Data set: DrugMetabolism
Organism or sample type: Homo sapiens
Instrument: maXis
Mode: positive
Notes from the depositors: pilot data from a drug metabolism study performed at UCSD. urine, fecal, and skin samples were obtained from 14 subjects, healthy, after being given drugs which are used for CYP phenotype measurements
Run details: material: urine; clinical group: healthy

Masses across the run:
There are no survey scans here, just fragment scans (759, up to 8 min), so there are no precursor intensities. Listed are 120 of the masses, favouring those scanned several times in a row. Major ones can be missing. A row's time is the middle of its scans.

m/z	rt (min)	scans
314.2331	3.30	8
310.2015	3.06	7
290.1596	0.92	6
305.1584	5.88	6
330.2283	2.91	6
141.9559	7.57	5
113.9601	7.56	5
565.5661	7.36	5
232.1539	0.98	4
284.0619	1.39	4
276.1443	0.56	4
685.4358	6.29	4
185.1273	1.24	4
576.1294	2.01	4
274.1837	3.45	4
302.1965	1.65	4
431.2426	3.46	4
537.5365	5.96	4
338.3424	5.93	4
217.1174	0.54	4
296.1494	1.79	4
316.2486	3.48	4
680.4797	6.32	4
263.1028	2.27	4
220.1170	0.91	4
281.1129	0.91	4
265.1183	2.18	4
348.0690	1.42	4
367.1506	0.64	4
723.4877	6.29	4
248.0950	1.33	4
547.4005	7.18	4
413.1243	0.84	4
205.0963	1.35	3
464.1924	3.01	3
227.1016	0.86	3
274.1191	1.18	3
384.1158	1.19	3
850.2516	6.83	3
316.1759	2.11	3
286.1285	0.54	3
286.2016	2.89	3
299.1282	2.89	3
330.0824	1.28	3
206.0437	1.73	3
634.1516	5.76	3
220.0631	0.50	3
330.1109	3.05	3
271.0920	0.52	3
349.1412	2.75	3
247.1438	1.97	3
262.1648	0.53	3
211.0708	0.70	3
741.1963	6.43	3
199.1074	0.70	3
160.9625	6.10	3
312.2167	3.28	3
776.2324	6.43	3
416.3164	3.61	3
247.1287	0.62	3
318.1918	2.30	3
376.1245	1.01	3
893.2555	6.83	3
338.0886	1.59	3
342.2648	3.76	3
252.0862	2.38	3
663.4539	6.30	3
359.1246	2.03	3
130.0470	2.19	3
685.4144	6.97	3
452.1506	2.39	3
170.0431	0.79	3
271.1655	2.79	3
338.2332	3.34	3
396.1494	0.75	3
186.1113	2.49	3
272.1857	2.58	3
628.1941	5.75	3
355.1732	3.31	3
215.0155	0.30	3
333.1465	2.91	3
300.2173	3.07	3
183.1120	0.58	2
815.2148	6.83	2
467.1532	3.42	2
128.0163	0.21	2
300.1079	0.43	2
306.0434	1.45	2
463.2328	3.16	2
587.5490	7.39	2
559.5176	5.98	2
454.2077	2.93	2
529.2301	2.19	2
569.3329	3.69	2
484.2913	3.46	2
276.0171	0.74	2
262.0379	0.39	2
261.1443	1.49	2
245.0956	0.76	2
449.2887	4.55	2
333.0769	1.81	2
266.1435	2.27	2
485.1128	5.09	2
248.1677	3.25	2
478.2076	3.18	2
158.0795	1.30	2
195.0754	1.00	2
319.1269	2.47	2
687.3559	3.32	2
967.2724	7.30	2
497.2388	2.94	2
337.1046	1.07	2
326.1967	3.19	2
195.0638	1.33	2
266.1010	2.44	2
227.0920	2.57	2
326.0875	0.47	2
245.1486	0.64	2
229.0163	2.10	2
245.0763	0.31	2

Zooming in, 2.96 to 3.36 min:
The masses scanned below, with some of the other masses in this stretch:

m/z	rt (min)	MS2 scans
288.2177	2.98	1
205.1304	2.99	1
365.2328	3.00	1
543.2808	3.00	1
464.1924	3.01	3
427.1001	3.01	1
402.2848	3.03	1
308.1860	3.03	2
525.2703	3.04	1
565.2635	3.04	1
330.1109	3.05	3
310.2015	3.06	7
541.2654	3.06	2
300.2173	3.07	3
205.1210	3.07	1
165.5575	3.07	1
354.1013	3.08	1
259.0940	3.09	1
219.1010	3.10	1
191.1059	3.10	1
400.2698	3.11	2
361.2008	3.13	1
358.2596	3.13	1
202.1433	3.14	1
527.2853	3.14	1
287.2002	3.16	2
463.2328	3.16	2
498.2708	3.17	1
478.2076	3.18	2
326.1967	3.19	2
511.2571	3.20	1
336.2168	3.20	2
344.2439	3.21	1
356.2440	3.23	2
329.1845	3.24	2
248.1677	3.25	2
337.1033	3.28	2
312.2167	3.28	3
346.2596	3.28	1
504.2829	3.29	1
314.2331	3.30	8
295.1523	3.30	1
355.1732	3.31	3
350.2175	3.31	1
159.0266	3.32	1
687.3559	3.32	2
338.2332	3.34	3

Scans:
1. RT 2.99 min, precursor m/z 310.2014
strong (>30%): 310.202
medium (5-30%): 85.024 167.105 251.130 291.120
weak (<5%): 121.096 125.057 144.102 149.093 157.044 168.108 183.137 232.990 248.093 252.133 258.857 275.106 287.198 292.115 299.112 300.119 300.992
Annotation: Ion formula probably C17H28NO4+. A better scan would help confirm this.

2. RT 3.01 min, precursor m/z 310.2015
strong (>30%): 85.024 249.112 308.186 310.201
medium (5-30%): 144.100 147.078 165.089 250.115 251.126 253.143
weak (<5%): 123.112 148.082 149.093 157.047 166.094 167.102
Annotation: Ion formula probably C15H29NNaO4+. This ion alone may not settle the call.

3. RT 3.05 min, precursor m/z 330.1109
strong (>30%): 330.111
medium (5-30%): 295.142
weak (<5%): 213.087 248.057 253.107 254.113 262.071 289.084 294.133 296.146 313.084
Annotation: Ion formula probably C16H17ClN5O+.
Peak formulas, by exact mass: 248.057 = C12H11ClN3O+; 253.107 = C14H13N4O+; 262.071 = C13H13ClN3O+; 289.084 = C14H14ClN4O+; 294.133 = C16H16N5O+; 313.084 = C16H14ClN4O+; 330.111 = C16H17ClN5O+ (precursor)

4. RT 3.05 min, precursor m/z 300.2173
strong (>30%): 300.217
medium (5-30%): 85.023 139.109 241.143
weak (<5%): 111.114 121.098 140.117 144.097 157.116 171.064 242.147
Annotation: Ion formula probably C16H30NO4+. A better scan would help confirm this.

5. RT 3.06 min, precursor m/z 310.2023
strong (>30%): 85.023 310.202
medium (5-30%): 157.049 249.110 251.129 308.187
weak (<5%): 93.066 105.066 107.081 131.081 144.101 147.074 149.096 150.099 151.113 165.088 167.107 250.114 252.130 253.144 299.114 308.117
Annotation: The ion is C17H28NO4+.

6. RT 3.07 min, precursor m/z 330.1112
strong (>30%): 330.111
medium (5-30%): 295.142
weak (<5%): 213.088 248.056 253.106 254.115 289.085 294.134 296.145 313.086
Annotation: Ion formula probably C16H17ClN5O+.
Peak formulas, by exact mass: 248.056 = C12H11ClN3O+; 253.106 = C14H13N4O+; 289.085 = C14H14ClN4O+; 294.134 = C16H16N5O+; 313.086 = C16H14ClN4O+; 330.111 = C16H17ClN5O+ (precursor)

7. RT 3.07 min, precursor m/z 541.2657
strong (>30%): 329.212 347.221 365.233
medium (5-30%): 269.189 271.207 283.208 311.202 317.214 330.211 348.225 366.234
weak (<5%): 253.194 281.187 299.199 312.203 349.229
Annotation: [M+H]+ of C27H40O11; a weak lead is CC12CCC(OC3OC(C(=O)O)C(O)C(O)C3O)CC1CCC1C2C(=O)CC2(C)C1CCC2(O)C(=O)CO or something close to it.
Peak formulas, by exact mass: 269.189 = C19H25O+; 271.207 = C19H27O+; 329.212 = C21H29O3+; 347.221 = C21H31O4+; 365.233 = C21H33O5+
Candidates for C27H40O11 [M+H]+, with the chance of each: CC12CCC(OC3OC(C(=O)O)C(O)C(O)C3O)CC1CCC1C2C(=O)CC2(C)C1CCC2(O)C(=O)CO 0.39; CC12CCC(O)CC1CCC1C2C(=O)CC2(C)C1CCC2(O)C(=O)COC1OC(C(=O)O)C(O)C(O)C1O 0.25; something else 0.36

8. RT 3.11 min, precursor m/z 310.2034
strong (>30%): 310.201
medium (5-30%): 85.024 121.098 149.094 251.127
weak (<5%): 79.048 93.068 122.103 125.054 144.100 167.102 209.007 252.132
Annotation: Ion formula probably C17H28NO4+. A better scan would help confirm this.

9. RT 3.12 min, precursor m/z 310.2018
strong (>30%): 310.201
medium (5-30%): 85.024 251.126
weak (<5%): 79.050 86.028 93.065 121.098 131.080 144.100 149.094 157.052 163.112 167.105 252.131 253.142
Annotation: Ion formula probably C17H28NO4+. A better scan would help confirm this.

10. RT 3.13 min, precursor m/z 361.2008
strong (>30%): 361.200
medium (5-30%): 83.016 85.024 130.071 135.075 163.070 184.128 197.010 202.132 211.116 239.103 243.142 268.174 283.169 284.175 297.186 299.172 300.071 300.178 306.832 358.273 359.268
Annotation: Mass differences fit CH2O2 + H2O to 297.186. No formula scored well. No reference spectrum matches.

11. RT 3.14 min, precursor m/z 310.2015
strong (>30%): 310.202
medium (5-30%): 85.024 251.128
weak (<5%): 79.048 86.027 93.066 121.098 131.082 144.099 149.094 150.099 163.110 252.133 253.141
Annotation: Ion formula probably C17H28NO4+. A better scan would help confirm this.

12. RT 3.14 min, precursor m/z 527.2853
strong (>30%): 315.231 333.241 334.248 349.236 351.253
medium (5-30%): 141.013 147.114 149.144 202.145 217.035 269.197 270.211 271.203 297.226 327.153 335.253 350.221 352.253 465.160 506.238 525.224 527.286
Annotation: Ion formula probably C27H43O10+. This ion alone may not settle the call.
Peak formulas, by exact mass: 217.035 = C8H9O7+; 271.203 = C19H27O+; 315.231 = C21H31O2+; 333.241 = C21H33O3+; 349.236 = C21H33O4+; 351.253 = C21H35O4+; 527.286 = C27H43O10+ (precursor)

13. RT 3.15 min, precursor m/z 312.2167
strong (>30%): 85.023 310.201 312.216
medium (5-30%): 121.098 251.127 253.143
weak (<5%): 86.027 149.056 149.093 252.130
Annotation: The ion is C17H30NO4+.

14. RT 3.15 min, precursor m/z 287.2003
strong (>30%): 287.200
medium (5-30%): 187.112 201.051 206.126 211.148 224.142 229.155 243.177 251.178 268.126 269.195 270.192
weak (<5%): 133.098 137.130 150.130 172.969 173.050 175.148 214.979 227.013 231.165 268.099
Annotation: Ion formula probably C19H27O2+.

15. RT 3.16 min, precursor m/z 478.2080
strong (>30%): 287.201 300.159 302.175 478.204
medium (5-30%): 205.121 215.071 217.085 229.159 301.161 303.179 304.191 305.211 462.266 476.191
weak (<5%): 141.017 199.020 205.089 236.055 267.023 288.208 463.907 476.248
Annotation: Mass differences fit C6H8O6 to 302.175. Formula candidates: C24H32NO9+, score 0.23. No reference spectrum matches.

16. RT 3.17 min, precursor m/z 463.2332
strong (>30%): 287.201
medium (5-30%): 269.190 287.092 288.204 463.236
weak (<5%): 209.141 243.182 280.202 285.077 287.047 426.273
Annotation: Ion formula probably C25H35O8+.
Peak formulas, by exact mass: 269.190 = C19H25O+; 287.092 = C16H15O5+; 287.201 = C19H27O2+; 463.236 = C25H35O8+ (precursor)
Candidates for C25H34O8 [M+H]+, with the chance of each: CC12CCC3C(CC=C4C=C(OC5OC(C(=O)O)C(O)C(O)C5O)CCC43C)C1CCC2=O 0.21; something else 0.79

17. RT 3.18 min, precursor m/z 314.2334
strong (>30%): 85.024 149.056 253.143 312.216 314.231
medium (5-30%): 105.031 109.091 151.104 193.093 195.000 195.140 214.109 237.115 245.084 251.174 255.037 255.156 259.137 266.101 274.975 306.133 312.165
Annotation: The ion is C17H32NO4+. A better scan would help confirm this.

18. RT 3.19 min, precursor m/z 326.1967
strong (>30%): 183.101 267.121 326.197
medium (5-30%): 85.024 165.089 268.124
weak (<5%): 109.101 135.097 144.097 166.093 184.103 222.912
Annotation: Ion formula probably C17H28NO5+.
Peak formulas, by exact mass: 165.089 = C10H13O2+; 183.101 = C10H15O3+; 267.121 = C14H19O5+; 326.197 = C17H28NO5+ (precursor)

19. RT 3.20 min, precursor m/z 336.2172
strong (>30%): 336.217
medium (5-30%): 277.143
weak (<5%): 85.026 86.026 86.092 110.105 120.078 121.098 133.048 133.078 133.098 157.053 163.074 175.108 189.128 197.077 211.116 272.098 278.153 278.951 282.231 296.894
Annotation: The ion is C19H30NO4+. A better scan would help confirm this.
Peak formulas, by exact mass: 133.048 = C5H9O4+; 163.074 = C10H11O2+; 189.128 = C13H17O+; 277.143 = C16H21O4+; 336.217 = C19H30NO4+ (precursor)

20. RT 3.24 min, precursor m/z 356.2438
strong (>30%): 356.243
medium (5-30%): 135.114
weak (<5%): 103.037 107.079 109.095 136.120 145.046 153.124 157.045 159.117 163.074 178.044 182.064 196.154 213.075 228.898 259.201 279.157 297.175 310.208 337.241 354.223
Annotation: Ion formula probably C19H34NO5+. A better scan would help confirm this.

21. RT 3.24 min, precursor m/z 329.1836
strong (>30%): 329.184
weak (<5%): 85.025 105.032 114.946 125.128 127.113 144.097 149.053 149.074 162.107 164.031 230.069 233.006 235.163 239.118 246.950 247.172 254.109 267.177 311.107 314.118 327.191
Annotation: Ion formula probably C17H26N2NaO3+. This ion alone may not settle the call.

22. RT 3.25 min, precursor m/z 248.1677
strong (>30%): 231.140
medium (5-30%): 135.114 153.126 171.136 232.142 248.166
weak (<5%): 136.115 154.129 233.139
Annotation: Ion formula probably C12H26NO2S+.
Peak formulas, by exact mass: 153.126 = C10H17O+; 171.136 = C10H19O2+; 231.140 = C12H23O2S+; 248.166 = C12H26NO2S+ (precursor)

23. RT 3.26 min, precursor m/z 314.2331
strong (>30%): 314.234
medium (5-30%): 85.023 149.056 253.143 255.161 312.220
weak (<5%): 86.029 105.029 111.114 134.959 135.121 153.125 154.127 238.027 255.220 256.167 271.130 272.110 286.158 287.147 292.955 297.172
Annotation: The ion is C17H32NO4+. A better scan would help confirm this.

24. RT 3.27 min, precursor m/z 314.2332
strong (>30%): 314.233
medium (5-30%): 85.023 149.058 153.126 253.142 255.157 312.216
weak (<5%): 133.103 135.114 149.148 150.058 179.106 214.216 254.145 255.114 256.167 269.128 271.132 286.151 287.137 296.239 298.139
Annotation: The ion is C17H32NO4+. A better scan would help confirm this.

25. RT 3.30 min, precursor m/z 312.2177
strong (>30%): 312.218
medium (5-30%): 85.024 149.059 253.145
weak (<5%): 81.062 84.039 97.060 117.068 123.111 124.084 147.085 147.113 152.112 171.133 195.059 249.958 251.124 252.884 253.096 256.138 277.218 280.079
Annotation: Ion formula probably C17H30NO4+. A better scan would help confirm this.

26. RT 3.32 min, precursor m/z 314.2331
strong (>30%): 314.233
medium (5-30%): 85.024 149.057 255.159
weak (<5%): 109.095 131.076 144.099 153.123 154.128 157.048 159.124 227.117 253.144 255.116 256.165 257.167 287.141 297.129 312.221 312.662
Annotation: The ion is C17H32NO4+. A better scan would help confirm this.

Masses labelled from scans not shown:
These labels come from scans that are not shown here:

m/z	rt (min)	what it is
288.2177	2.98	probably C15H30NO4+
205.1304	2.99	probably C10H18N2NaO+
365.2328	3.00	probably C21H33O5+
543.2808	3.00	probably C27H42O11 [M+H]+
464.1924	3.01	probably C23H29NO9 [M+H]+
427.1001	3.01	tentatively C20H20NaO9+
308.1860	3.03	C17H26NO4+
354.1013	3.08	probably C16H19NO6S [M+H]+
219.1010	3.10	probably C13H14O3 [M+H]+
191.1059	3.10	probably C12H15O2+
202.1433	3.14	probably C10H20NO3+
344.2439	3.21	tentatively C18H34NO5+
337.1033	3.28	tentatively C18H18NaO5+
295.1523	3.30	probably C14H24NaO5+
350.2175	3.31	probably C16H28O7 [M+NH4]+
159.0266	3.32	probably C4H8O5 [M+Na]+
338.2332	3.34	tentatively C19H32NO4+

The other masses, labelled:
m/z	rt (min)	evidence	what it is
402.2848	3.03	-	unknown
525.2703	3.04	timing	probably [M+H-H2O]+ of the molecule that gives 543.2808 (C27H42O11)
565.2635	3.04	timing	probably [M+Na]+ of the molecule that gives 543.2808 (C27H42O11)
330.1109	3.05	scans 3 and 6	tentatively C16H17ClN5O+
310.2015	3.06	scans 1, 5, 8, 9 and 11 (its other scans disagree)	tentatively C17H28NO4+
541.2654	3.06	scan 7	tentatively CC12CCC(OC3OC(C(=O)O)C(O)C(O)C3O)CC1CCC1C2C(=O)CC2(C)C1CCC2(O)C(=O)CO or an isomer, C27H40O11 [M+H]+
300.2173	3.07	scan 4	tentatively C16H30NO4+
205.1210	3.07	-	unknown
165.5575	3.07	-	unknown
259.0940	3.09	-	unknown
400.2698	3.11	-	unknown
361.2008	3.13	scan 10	unknown
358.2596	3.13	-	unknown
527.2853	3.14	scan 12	tentatively C27H43O10+
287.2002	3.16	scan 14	tentatively C19H27O2+
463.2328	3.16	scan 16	tentatively C25H35O8+
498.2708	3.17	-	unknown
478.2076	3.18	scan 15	unknown
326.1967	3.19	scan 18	tentatively C17H28NO5+
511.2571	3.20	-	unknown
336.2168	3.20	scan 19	probably C19H30NO4+
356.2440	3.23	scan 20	tentatively C19H34NO5+
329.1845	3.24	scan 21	tentatively C17H26N2NaO3+
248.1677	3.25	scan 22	tentatively C12H26NO2S+
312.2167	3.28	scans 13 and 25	probably C17H30NO4+
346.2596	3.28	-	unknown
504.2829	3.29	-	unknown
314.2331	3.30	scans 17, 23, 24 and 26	probably C17H32NO4+
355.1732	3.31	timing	probably [M+Na]+ of the molecule that gives 350.2175 (C16H28O7)
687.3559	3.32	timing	probably [2M+Na]+ of the molecule that gives 350.2175 (C16H28O7)

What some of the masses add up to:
- At 3.00 min, 3 masses probably come from one molecule, C27H42O11: 543.2808 [M+H]+, 565.2635 [M+Na]+ and 525.2703 [M+H-H2O]+.
- At 3.31 min, 3 masses probably come from one molecule, C16H28O7: 350.2175 [M+NH4]+, 355.1732 [M+Na]+ and 687.3559 [2M+Na]+.